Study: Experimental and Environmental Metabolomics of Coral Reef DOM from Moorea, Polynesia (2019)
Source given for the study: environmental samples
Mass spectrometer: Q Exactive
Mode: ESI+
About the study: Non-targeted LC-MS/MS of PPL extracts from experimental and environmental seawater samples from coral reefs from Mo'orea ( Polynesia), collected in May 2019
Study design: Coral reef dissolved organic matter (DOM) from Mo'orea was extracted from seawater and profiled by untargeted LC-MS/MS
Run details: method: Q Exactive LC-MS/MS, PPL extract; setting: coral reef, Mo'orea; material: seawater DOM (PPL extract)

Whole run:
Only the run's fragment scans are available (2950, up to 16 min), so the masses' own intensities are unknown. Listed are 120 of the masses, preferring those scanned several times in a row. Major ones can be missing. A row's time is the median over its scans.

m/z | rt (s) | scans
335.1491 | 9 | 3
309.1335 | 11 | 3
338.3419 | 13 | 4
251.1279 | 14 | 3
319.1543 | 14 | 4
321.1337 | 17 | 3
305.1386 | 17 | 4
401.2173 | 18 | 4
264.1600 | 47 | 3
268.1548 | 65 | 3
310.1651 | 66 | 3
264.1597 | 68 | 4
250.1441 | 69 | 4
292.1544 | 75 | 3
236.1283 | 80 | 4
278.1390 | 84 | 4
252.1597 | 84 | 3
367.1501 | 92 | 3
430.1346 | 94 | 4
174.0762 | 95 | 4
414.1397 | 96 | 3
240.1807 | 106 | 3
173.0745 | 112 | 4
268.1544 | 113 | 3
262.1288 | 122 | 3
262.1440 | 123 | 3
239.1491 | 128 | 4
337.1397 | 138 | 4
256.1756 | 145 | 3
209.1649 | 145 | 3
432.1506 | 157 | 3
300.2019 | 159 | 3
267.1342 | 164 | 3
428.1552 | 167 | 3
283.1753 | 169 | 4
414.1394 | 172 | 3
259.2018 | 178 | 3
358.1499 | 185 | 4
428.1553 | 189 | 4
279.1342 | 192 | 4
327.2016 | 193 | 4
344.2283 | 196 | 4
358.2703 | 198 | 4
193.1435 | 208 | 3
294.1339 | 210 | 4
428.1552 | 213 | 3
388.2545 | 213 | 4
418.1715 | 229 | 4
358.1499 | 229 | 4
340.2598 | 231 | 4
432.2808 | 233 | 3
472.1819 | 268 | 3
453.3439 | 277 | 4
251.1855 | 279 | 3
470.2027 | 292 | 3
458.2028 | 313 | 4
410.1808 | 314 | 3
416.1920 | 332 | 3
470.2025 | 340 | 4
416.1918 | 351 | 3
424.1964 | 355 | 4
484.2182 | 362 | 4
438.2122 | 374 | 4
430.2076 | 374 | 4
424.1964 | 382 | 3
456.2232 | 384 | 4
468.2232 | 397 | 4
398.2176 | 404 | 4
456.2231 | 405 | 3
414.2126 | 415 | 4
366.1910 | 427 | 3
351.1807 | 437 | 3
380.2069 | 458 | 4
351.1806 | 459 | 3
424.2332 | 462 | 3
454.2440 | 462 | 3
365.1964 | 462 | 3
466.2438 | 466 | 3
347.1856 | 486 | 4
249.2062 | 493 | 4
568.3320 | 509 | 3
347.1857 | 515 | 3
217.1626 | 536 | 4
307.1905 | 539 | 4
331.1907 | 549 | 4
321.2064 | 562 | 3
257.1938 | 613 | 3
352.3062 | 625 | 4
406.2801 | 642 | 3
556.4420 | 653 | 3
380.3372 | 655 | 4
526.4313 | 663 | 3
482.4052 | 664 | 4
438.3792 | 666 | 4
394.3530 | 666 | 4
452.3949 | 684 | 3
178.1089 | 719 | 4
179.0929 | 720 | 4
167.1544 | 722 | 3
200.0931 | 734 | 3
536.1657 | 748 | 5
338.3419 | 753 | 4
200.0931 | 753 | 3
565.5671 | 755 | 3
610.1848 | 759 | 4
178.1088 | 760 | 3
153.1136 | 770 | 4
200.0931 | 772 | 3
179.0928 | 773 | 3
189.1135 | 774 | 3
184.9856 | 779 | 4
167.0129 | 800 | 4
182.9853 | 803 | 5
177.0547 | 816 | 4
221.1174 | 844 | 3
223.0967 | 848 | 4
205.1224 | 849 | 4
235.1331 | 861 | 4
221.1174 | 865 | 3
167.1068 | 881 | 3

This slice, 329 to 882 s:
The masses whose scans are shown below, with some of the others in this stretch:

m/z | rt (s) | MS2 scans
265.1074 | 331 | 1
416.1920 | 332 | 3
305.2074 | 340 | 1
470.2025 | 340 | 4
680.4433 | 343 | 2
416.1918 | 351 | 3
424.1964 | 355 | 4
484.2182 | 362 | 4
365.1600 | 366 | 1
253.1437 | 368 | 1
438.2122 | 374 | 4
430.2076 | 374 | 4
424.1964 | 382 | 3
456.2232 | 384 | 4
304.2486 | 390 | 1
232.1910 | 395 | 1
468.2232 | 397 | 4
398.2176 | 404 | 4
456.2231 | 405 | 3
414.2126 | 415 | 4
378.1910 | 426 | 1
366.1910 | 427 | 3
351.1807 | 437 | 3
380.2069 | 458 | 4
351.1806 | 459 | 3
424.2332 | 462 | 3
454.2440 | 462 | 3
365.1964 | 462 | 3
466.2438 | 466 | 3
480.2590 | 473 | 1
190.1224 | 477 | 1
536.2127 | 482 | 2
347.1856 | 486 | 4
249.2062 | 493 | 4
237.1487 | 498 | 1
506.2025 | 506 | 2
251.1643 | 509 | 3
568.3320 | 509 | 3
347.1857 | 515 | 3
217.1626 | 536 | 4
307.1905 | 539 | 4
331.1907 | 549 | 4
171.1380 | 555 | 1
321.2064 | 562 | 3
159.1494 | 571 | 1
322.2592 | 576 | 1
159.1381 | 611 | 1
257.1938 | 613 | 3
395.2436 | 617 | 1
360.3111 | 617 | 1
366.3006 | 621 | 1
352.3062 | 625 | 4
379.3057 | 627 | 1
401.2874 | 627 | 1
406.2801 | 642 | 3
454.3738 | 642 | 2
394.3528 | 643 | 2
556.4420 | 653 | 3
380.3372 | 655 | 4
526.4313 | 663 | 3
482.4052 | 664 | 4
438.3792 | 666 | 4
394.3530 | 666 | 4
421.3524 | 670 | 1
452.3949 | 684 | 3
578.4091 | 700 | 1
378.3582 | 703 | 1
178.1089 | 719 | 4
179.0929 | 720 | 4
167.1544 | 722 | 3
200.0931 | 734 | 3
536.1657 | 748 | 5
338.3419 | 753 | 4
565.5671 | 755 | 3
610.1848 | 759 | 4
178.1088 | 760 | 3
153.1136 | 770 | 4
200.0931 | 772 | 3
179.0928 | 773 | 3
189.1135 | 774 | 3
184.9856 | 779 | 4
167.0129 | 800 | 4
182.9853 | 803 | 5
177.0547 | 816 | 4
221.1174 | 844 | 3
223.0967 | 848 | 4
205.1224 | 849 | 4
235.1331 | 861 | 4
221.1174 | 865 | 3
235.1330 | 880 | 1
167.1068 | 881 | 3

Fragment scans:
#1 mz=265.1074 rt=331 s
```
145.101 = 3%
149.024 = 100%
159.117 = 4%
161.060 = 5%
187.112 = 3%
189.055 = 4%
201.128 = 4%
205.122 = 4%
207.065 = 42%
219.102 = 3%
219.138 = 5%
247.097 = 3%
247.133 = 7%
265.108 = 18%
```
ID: The ion is C14H17O5+.
Annotated peaks:
  149.024: C8H5O3+
  159.117: C12H15+
  161.060: C10H9O2+
  189.055: C11H9O3+ (C3H8O2 lost)
  207.065: C11H11O4+ (C3H6O lost)
  265.108: precursor

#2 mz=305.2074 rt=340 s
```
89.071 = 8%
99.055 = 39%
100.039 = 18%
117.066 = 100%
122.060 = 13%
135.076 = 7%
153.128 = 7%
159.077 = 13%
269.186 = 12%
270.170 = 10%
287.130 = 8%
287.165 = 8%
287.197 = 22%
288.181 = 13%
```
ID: Likely formula C14H28N2O5 ([M+H]+, ion C14H29N2O5+).
Structure candidates for C14H28N2O5 [M+H]+, most likely first:
  CCCCCCCC(O)CC(=O)NC(C(=O)O)C(O)CN (in silico): 0.12
  something else: 0.88
Annotated peaks:
  89.071: C3H9N2O+
  99.055: C4H7N2O+
  100.039: C4H6NO2+
  117.066: C4H9N2O2+
  122.060: C7H8NO+
  135.076: C4H11N2O3+
  153.128: C10H17O+
  159.077: C6H11N2O3+
  269.186: C14H25N2O3+ (2 H2O lost)
  270.170: C14H24NO4+ (H2O + NH3 lost)
  287.197: C14H27N2O4+ (H2O lost)
  288.181: C14H26NO5+ (NH3 lost)

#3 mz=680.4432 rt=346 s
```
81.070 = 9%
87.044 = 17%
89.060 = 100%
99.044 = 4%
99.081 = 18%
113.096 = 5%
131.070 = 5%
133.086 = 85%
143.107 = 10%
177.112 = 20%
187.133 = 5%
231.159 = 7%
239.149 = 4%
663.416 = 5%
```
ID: Likely formula C30H62O15 ([M+NH4]+, ion C30H66NO15+). Class: Organooxygen compounds.
Structure candidates for C30H62O15 [M+NH4]+, most likely first:
  CCC(COCCOCCOCCOCCO)(COCCOCCOCCOCCO)COCCOCCOCCOCCO (in silico): 0.10
  OCCOCCOCCOCCOCCOCCOCCCCOCCOCCOCCOCCOCCOCCOCCO: 0.04
  something else: 0.86
Annotated peaks:
  81.070: C6H9+
  87.044: C4H7O2+
  89.060: C4H9O2+
  99.081: C6H11O+
  113.096: C7H13O+
  131.070: C6H11O3+
  133.086: C6H13O3+
  143.107: C8H15O2+
  177.112: C8H17O4+
  187.133: C10H19O3+
  231.159: C12H23O4+
  239.149: C10H23O6+
  663.416: C30H63O15+ (NH3 lost)

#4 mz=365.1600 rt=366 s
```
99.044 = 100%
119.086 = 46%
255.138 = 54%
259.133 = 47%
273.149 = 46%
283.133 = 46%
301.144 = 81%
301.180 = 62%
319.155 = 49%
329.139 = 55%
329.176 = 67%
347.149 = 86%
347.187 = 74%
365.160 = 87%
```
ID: The ion is C19H25O7+.
Annotated peaks:
  99.044: C5H7O2+
  119.086: C9H11+
  255.138: C17H19O2+
  259.133: C16H19O3+
  273.149: C17H21O3+ (C2H4O4 lost)
  283.133: C18H19O3+
  301.144: C18H21O4+ (CH2O2 + H2O lost)
  319.155: C18H23O5+ (CH2O2 lost)
  329.139: C19H21O5+ (2 H2O lost)
  347.149: C19H23O6+ (H2O lost)
  365.160: precursor

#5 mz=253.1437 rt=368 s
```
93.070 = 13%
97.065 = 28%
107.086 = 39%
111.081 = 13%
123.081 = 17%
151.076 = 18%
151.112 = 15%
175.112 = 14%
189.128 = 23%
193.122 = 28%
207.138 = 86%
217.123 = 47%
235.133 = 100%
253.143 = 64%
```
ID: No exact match. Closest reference: a known compound, CC(C(=O)O)=C1CCC2(C)CCC(=O)C(C)C2C1=O ([M+H]+ 265.1434), shifted by -12.0000 (-C). (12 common, 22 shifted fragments) Formula C14H20O4, [M+H]+. The formula is firmer than the structure.
Annotated peaks:
  93.070: C7H9+
  97.065: C6H9O+
  107.086: C8H11+
  111.081: C7H11O+
  123.081: C8H11O+
  151.076: C9H11O2+
  151.112: C10H15O+
  175.112: C12H15O+ (C2H6O3 lost)
  189.128: C13H17O+ (CH2O2 + H2O lost)
  193.122: C12H17O2+ (C2H4O2 lost)
  207.138: C13H19O2+ (CH2O2 lost)
  217.123: C14H17O2+ (2 H2O lost)
  235.133: C14H19O3+ (H2O lost)
  253.143: precursor

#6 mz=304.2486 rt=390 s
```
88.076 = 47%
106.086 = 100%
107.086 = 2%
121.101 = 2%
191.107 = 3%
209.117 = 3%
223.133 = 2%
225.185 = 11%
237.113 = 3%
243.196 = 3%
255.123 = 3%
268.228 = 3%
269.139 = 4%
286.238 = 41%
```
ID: Likely formula C16H33NO4 ([M+H]+, ion C16H34NO4+). Class: Fatty Acyls.
Structure candidates for C16H33NO4 [M+H]+, most likely first:
  O=C(CCCCCCCCCCCO)N(CCO)CCO (in silico): 0.11
  O=C(CCCCCCCCCCCO)OCCNCCO (in silico): 0.03
  something else: 0.86
Annotated peaks:
  88.076: C4H10NO+
  106.086: C4H12NO2+
  225.185: C14H25O2+
  286.238: C16H32NO3+ (H2O lost)

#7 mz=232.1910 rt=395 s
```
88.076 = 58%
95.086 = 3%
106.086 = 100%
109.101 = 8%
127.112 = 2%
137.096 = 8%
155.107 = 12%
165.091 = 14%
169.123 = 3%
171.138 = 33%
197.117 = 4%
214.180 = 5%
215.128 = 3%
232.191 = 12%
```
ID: The ion is C12H26NO3+. Class: Fatty Acyls.
Annotated peaks:
  88.076: C4H10NO+
  106.086: C4H12NO2+
  109.101: C8H13+
  137.096: C9H13O+
  155.107: C9H15O2+
  171.138: C10H19O2+ (C2H7NO lost)
  214.180: C12H24NO2+ (H2O lost)
  232.191: precursor

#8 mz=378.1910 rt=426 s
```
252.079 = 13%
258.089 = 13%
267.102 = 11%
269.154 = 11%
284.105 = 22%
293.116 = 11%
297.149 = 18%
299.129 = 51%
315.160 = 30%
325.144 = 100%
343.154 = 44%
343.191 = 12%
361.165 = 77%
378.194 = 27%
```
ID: The ion is C20H28NO6+.
Annotated peaks:
  258.089: C15H14O4+•
  267.102: C17H15O3+
  269.154: C18H21O2+
  284.105: C17H16O4+•
  297.149: C19H21O3+
  299.129: C18H19O4+
  315.160: C19H23O4+ (CH5NO2 lost)
  325.144: C20H21O4+ (2 H2O + NH3 lost)
  343.154: C20H23O5+ (H2O + NH3 lost)
  361.165: C20H25O6+ (NH3 lost)
  378.194: precursor

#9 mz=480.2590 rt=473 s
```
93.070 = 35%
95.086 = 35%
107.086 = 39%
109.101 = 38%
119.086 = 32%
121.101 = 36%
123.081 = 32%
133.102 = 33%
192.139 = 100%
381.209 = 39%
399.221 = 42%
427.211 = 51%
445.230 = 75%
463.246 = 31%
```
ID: The ion is C25H38NO8+.
Annotated peaks:
  93.070: C7H9+
  95.086: C7H11+
  107.086: C8H11+
  109.101: C8H13+
  119.086: C9H11+
  121.101: C9H13+
  123.081: C8H11O+
  133.102: C10H13+
  192.139: C12H18NO+
  427.211: C25H31O6+ (2 H2O + NH3 lost)

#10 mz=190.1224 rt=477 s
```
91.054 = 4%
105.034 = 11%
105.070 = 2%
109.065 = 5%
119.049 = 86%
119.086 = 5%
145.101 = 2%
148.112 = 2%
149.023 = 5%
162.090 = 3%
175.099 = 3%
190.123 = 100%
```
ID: The ion is C12H16NO+.
Annotated peaks:
  91.054: C7H7+ (C5H9NO lost)
  105.034: C7H5O+ (C5H11N lost)
  109.065: C7H9O+ (C5H7N lost)
  119.049: C8H7O+ (C4H9N lost)
  119.086: C9H11+ (C3H5NO lost)
  190.123: precursor

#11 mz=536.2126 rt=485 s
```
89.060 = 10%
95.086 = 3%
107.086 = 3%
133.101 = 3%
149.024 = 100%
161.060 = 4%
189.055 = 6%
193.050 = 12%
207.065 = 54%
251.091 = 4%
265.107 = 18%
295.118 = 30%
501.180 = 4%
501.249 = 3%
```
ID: Likely formula C26H30O11 ([M+NH4]+, ion C26H34NO11+).
Annotated peaks:
  89.060: C4H9O2+
  149.024: C8H5O3+
  189.055: C11H9O3+
  193.050: C10H9O4+
  207.065: C11H11O4+
  251.091: C13H15O5+
  265.107: C14H17O5+
  295.118: C15H19O6+

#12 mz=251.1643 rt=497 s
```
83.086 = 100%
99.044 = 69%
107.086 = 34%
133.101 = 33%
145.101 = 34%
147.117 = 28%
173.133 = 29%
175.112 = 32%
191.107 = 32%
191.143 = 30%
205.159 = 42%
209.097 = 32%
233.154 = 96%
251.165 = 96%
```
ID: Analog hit: Damsin | C=C1C(=O)OC2C1CCC(C)C1CCC(=O)C12C | [M+H]+ | delta +2.0157 | +H2. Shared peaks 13, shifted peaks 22. Ion C15H23O3+, neutral C15H22O3. Treat the relationship as a lead only.
Annotated peaks:
  83.086: C6H11+
  107.086: C8H11+
  133.101: C10H13+
  145.101: C11H13+
  147.117: C11H15+
  173.133: C13H17+ (C2H6O3 lost)
  175.112: C12H15O+ (C3H8O2 lost)
  191.107: C12H15O2+ (C3H8O lost)
  191.143: C13H19O+ (C2H4O2 lost)
  205.159: C14H21O+ (CH2O2 lost)
  233.154: C15H21O2+ (H2O lost)
  251.165: precursor

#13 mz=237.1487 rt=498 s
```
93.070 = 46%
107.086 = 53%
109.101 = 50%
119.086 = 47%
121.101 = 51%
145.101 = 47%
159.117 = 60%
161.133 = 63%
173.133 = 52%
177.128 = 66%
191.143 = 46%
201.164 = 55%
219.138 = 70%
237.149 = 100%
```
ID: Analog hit: Walleminone | C=C1CC(O)C(O)C(C)C(=O)CC2C1CC2(C)C | [M+H-H2O]+ | delta +1.9793 | +O -CH2. 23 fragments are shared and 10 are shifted. That gives C14H21O3+. Treat the relationship as a lead only.
Annotated peaks:
  93.070: C7H9+
  107.086: C8H11+
  109.101: C8H13+
  119.086: C9H11+
  121.101: C9H13+
  145.101: C11H13+ (C3H8O3 lost)
  159.117: C12H15+ (C2H6O3 lost)
  161.133: C12H17+ (C2H4O3 lost)
  173.133: C13H17+ (CH2O2 + H2O lost)
  177.128: C12H17O+ (C2H4O2 lost)
  191.143: C13H19O+ (CH2O2 lost)
  219.138: C14H19O2+ (H2O lost)
  237.149: precursor

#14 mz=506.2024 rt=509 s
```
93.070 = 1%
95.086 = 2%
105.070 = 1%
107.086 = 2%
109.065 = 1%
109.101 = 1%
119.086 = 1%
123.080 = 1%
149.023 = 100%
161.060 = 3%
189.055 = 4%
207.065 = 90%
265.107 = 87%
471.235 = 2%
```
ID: Likely formula C25H28O10 ([M+NH4]+, ion C25H32NO10+). Class: Carboxylic acids and derivatives.
Structure candidates for C25H28O10 [M+NH4]+, most likely first:
  CC(O)COC(=O)c1ccc(C(=O)OCC(C)OC(=O)c2ccc(C(=O)OCC(C)O)cc2)cc1: 0.06
  CC(O)COC(=O)c1ccccc1C(=O)OCC(C)OC(=O)c1ccccc1C(=O)OCC(C)O (in silico): 0.04
  something else: 0.90
Annotated peaks:
  149.023: C8H5O3+
  189.055: C11H9O3+
  207.065: C11H11O4+
  265.107: C14H17O5+

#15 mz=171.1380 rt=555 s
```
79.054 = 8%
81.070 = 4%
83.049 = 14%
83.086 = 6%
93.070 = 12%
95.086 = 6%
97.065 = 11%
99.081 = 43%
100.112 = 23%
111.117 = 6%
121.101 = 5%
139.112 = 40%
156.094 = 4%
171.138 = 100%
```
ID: Likely formula C10H18O2 ([M+H]+, ion C10H19O2+).
Annotated peaks:
  79.054: C6H7+
  81.070: C6H9+ (C4H10O2 lost)
  83.049: C5H7O+ (C5H12O lost)
  83.086: C6H11+ (C4H8O2 lost)
  93.070: C7H9+
  95.086: C7H11+ (C3H8O2 lost)
  97.065: C6H9O+ (C4H10O lost)
  99.081: C6H11O+ (C4H8O lost)
  111.117: C8H15+ (C2H4O2 lost)
  121.101: C9H13+
  139.112: C9H15O+ (CH4O lost)
  171.138: precursor

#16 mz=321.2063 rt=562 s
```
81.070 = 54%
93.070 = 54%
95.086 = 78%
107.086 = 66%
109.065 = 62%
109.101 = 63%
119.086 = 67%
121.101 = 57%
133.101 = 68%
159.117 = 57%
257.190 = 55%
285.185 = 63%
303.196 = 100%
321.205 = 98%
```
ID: Level 3: related to the [M+H-H2O]+ ion of Dihydroartemisinin, CC1CCC2C(C)C(O)OC3OC4(C)CCC1C32OO4, with +C4H6 (+54.0470 Da). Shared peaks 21, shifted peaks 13. Ion formula C19H29O4+. The link is tentative.
Annotated peaks:
  81.070: C6H9+
  93.070: C7H9+
  95.086: C7H11+
  107.086: C8H11+
  109.065: C7H9O+
  109.101: C8H13+
  119.086: C9H11+
  121.101: C9H13+
  133.101: C10H13+
  159.117: C12H15+
  257.190: C18H25O+ (CH2O2 + H2O lost)
  285.185: C19H25O2+ (2 H2O lost)
  303.196: C19H27O3+ (H2O lost)
  321.205: precursor

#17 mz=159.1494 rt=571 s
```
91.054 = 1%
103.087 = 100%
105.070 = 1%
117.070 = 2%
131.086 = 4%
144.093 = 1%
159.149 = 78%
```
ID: Likely formula C8H18N2O ([M+H]+, ion C8H19N2O+).
Structure candidates for C8H18N2O [M+H]+, most likely first:
  N-Nitrosodibutylamine (NDBA), CCCCN(CCCC)N=O: 0.21
  N,N-bis(2-methylpropyl)nitrous amide, CC(C)CN(CC(C)C)N=O: 0.04
  something else: 0.75
Annotated peaks:
  103.087: C4H11N2O+ (C4H8 lost)
  159.149: precursor

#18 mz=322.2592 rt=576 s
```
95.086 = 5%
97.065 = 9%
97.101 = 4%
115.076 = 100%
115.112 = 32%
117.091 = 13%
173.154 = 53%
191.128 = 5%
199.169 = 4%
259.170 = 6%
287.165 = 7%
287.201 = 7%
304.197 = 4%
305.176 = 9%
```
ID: Likely formula C16H32O5 ([M+NH4]+, ion C16H36NO5+).
Annotated peaks:
  95.086: C7H11+
  97.065: C6H9O+
  115.076: C6H11O2+
  115.112: C7H15O+
  117.091: C6H13O2+
  173.154: C10H21O2+
  191.128: C9H19O4+

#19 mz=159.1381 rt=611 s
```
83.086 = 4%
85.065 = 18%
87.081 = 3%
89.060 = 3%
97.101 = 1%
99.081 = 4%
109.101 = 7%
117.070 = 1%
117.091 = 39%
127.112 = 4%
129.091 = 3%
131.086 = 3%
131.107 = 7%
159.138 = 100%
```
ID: The ion is C9H19O2+.
Annotated peaks:
  83.086: C6H11+ (C3H8O2 lost)
  85.065: C5H9O+ (C4H10O lost)
  87.081: C5H11O+ (C4H8O lost)
  99.081: C6H11O+ (C3H8O lost)
  109.101: C8H13+
  117.091: C6H13O2+ (C3H6 lost)
  127.112: C8H15O+ (CH4O lost)
  129.091: C7H13O2+ (C2H6 lost)
  131.107: C7H15O2+ (C2H4 lost)
  159.138: precursor

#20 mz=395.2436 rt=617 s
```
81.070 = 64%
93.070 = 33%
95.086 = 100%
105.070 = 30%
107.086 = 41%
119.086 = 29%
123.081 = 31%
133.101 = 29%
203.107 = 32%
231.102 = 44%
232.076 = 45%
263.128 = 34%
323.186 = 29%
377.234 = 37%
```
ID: The ion is C22H35O6+.
Annotated peaks:
  81.070: C6H9+
  93.070: C7H9+
  95.086: C7H11+
  105.070: C8H9+
  107.086: C8H11+
  119.086: C9H11+
  123.081: C8H11O+
  133.101: C10H13+
  203.107: C13H15O2+
  263.128: C15H19O4+
  323.186: C18H27O5+ (C4H8O lost)
  377.234: C22H33O5+ (H2O lost)

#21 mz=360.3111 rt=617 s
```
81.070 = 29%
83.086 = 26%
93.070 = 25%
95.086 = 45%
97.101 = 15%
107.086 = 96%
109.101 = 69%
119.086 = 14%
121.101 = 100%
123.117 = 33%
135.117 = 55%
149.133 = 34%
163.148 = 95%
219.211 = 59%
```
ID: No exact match. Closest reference: MG 16:1 ([M+NH4]+ 346.2952), shifted by +14.0157 (+CH2). 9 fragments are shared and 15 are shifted. Likely C20H38O4, observed as [M+NH4]+. The link is tentative.
Annotated peaks:
  81.070: C6H9+
  83.086: C6H11+
  93.070: C7H9+
  95.086: C7H11+
  97.101: C7H13+
  107.086: C8H11+
  109.101: C8H13+
  119.086: C9H11+
  121.101: C9H13+
  123.117: C9H15+
  135.117: C10H15+
  149.133: C11H17+
  163.148: C12H19+

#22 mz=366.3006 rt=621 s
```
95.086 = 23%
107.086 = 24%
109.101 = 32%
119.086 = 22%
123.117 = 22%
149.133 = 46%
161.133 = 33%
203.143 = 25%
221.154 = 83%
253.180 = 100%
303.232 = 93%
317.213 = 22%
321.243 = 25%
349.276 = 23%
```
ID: The ion is C22H40NO3+.
Annotated peaks:
  95.086: C7H11+
  107.086: C8H11+
  109.101: C8H13+
  119.086: C9H11+
  123.117: C9H15+
  149.133: C11H17+
  161.133: C12H17+
  221.154: C14H21O2+
  253.180: C15H25O3+
  303.232: C20H31O2+
  321.243: C20H33O3+ (C2H7N lost)

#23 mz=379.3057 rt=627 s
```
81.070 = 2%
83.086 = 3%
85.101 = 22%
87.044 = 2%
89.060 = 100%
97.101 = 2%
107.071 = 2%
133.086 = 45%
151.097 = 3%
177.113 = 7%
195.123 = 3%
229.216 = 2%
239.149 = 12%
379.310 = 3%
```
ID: The ion is C20H43O6+. Class: Organooxygen compounds.
Annotated peaks:
  85.101: C6H13+
  89.060: C4H9O2+
  133.086: C6H13O3+
  177.113: C8H17O4+
  239.149: C10H23O6+
  379.310: precursor

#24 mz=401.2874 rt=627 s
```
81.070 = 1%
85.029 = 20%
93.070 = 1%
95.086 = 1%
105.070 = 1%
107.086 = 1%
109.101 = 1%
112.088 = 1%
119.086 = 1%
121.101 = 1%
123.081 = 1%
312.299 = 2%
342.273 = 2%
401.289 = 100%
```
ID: Likely formula C20H42O6 ([M+Na]+, ion C20H42NaO6+). Class: Organooxygen compounds. Another ion of the same compound would help confirm this.
Annotated peaks:
  81.070: C6H9+
  85.029: C4H5O2+
  93.070: C7H9+
  95.086: C7H11+
  107.086: C8H11+
  109.101: C8H13+
  119.086: C9H11+
  121.101: C9H13+
  401.289: precursor

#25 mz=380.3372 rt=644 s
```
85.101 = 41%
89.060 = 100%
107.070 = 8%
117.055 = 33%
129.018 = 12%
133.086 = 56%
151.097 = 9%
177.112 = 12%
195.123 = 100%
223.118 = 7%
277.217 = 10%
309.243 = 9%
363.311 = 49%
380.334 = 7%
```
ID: [M+NH4]+ of C20H42O5; probably 3,6,9,12-Tetraoxatetracosan-1-ol, CCCCCCCCCCCCOCCOCCOCCOCCO or a near isomer. Class: Organooxygen compounds.
Annotated peaks:
  85.101: C6H13+
  107.070: C4H11O3+
  117.055: C5H9O3+
  151.097: C6H15O4+
  195.123: C8H19O5+
  363.311: C20H43O5+ (NH3 lost)
  380.334: precursor

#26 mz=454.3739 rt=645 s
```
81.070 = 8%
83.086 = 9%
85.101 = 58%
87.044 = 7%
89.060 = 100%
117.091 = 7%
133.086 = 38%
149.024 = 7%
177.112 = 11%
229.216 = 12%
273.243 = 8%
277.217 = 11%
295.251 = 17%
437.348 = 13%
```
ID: Tentatively CCCCCCCCCCCOCCOCCOCCOCCOCCOCCO or a related isomer (C23H48O7, [M+NH4]+).
Annotated peaks:
  81.070: C6H9+
  83.086: C6H11+
  85.101: C6H13+
  87.044: C4H7O2+
  89.060: C4H9O2+
  117.091: C6H13O2+
  133.086: C6H13O3+
  177.112: C8H17O4+
  229.216: C14H29O2+
  437.348: C23H49O7+ (NH3 lost)

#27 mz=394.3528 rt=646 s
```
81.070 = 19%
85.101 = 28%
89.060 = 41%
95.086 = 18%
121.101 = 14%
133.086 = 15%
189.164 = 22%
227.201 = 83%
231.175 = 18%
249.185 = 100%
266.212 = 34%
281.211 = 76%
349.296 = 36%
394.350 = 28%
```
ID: Likely formula C21H44O5 ([M+NH4]+, ion C21H48NO5+).

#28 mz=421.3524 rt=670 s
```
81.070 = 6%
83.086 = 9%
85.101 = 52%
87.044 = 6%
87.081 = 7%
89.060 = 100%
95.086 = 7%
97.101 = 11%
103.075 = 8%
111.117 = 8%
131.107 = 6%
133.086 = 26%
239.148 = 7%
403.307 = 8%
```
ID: The ion is C23H49O6+.
Annotated peaks:
  81.070: C6H9+
  83.086: C6H11+
  85.101: C6H13+
  87.044: C4H7O2+
  87.081: C5H11O+
  95.086: C7H11+
  97.101: C7H13+
  103.075: C5H11O2+
  111.117: C8H15+
  131.107: C7H15O2+

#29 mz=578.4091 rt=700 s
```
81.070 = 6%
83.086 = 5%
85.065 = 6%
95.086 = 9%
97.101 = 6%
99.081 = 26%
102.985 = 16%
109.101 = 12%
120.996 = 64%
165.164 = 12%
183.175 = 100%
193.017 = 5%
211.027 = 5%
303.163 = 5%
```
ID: Likely formula C30H56O7S ([M+NH4]+, ion C30H60NO7S+).
Annotated peaks:
  81.070: C6H9+
  83.086: C6H11+
  85.065: C5H9O+
  95.086: C7H11+
  97.101: C7H13+
  99.081: C6H11O+
  102.985: C3H3O2S+
  109.101: C8H13+
  120.996: C3H5O3S+
  165.164: C12H21+
  183.175: C12H23O+
  193.017: C6H9O5S+
  211.027: C6H11O6S+
  303.163: C15H27O4S+

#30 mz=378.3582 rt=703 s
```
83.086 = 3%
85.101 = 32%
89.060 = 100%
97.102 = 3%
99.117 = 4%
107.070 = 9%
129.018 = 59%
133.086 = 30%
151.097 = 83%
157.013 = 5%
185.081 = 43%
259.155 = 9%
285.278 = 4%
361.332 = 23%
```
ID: Likely formula C21H44O4 ([M+NH4]+, ion C21H48NO4+). Class: Organooxygen compounds.
Structure candidates for C21H44O4 [M+NH4]+, most likely first:
  2-[2-(2-pentadecoxyethoxy)ethoxy]ethanol, CCCCCCCCCCCCCCCOCCOCCOCCO: 0.46
  something else: 0.54
Annotated peaks:
  85.101: C6H13+
  99.117: C7H15+
  107.070: C4H11O3+
  151.097: C6H15O4+
  361.332: C21H45O4+ (NH3 lost)

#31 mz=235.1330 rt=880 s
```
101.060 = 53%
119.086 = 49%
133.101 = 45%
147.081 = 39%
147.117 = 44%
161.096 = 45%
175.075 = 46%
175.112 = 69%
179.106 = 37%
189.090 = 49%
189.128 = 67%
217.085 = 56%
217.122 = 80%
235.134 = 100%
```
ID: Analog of Damsin (C=C1C(=O)OC2C1CCC(C)C1CCC(=O)C12C); mass difference -14.0157, -CH2. 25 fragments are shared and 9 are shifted. Ion C14H19O3+, neutral C14H18O3. The formula is firmer than the structure.
Annotated peaks:
  119.086: C9H11+
  133.101: C10H13+
  147.081: C10H11O+ (C4H8O2 lost)
  147.117: C11H15+ (C3H4O3 lost)
  161.096: C11H13O+ (C3H6O2 lost)
  175.075: C11H11O2+ (C3H8O lost)
  175.112: C12H15O+ (C2H4O2 lost)
  189.090: C12H13O2+ (C2H6O lost)
  189.128: C13H17O+ (CH2O2 lost)
  217.122: C14H17O2+ (H2O lost)
  235.134: precursor

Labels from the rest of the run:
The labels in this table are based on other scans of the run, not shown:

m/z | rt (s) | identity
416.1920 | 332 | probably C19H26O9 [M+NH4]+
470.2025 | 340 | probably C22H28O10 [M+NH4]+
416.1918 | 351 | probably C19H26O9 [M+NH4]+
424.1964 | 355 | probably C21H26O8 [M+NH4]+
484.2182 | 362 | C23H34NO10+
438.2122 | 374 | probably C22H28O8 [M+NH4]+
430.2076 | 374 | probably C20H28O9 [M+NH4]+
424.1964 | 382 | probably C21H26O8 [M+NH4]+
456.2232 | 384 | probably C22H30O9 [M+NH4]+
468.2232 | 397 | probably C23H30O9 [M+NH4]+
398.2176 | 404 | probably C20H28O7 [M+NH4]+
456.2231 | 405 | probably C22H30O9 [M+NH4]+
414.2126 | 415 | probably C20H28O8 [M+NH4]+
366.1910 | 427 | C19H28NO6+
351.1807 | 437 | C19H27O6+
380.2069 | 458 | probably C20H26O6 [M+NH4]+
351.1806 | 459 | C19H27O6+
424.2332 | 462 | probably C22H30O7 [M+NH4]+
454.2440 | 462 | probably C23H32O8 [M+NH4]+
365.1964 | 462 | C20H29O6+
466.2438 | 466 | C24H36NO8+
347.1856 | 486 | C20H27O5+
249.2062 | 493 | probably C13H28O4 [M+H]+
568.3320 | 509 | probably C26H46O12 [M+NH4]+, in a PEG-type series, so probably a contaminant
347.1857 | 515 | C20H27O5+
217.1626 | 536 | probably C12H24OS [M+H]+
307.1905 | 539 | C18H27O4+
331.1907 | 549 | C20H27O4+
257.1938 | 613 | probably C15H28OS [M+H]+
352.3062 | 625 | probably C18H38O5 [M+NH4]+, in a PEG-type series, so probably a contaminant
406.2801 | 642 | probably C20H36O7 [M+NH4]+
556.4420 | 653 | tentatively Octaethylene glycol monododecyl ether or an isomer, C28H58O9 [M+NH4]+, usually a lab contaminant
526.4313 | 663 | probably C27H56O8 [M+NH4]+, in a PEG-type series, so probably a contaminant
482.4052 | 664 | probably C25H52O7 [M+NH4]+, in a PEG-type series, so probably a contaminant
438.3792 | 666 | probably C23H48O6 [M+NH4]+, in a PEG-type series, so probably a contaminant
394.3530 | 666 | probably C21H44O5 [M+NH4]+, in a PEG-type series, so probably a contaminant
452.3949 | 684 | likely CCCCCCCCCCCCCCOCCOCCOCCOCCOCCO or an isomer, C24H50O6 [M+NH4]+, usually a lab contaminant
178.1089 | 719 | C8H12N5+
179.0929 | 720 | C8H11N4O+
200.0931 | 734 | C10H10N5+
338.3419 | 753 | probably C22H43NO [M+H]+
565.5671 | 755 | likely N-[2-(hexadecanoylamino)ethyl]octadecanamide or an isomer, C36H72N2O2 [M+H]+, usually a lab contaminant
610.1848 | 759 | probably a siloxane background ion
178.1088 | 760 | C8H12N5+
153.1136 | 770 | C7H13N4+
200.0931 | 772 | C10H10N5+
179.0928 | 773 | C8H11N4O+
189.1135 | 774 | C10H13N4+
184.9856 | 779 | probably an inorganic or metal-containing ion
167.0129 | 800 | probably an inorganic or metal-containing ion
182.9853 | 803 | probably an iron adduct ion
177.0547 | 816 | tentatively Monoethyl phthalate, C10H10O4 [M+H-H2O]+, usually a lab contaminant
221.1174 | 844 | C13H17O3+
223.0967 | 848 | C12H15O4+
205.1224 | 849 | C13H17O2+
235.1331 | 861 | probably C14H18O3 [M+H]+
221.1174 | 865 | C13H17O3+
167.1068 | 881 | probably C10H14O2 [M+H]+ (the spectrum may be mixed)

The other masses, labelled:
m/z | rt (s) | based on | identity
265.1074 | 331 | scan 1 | C14H17O5+
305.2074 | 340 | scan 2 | probably C14H28N2O5 [M+H]+
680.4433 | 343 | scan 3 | probably C30H62O15 [M+NH4]+, in a PEG-type series, so probably a contaminant
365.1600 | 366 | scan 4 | C19H25O7+
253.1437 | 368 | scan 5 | probably C14H20O4 [M+H]+
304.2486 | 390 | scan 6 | probably C16H33NO4 [M+H]+
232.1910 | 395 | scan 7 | C12H26NO3+
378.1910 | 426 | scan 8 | C20H28NO6+
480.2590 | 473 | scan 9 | C25H38NO8+
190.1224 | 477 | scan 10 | C12H16NO+
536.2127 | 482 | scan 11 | probably C26H30O11 [M+NH4]+
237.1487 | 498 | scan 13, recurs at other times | C14H21O3+ (perhaps background, or a peak's tail)
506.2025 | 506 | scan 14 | probably C25H28O10 [M+NH4]+
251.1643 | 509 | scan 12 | probably C15H22O3 [M+H]+
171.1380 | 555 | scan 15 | probably C10H18O2 [M+H]+
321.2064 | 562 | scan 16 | C19H29O4+
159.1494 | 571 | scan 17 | probably C8H18N2O [M+H]+
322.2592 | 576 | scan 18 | probably C16H32O5 [M+NH4]+
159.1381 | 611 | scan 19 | C9H19O2+
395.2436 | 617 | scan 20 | C22H35O6+
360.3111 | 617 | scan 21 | probably C20H38O4 [M+NH4]+
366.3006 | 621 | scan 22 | C22H40NO3+
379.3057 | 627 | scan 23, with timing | probably [M+H]+ of the molecule that gives 401.2874 (C20H42O6)
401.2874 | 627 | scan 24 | probably C20H42O6 [M+Na]+
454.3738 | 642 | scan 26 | tentatively CCCCCCCCCCCOCCOCCOCCOCCOCCOCCO or an isomer, C23H48O7 [M+NH4]+, usually a lab contaminant
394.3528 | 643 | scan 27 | probably C21H44O5 [M+NH4]+, in a PEG-type series, so probably a contaminant
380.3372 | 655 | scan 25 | likely 3,6,9,12-Tetraoxatetracosan-1-ol or an isomer, C20H42O5 [M+NH4]+, usually a lab contaminant
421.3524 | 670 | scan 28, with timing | probably [M+H]+ of the molecule that gives 438.3792 (C23H48O6), in a PEG-type series, so probably a contaminant
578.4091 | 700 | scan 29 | probably C30H56O7S [M+NH4]+
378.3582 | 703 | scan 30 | probably C21H44O4 [M+NH4]+, in a PEG-type series, so probably a contaminant
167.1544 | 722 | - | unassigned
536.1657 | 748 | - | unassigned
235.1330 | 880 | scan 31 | C14H19O3+

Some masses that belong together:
- At 627 s, 2 masses probably come from one molecule, C20H42O6: 401.2874 [M+Na]+ and 379.3057 [M+H]+.
- At 666 s, 2 masses probably come from one molecule, C23H48O6, in a PEG-type series, so probably a contaminant: 438.3792 [M+NH4]+ and 421.3524 [M+H]+.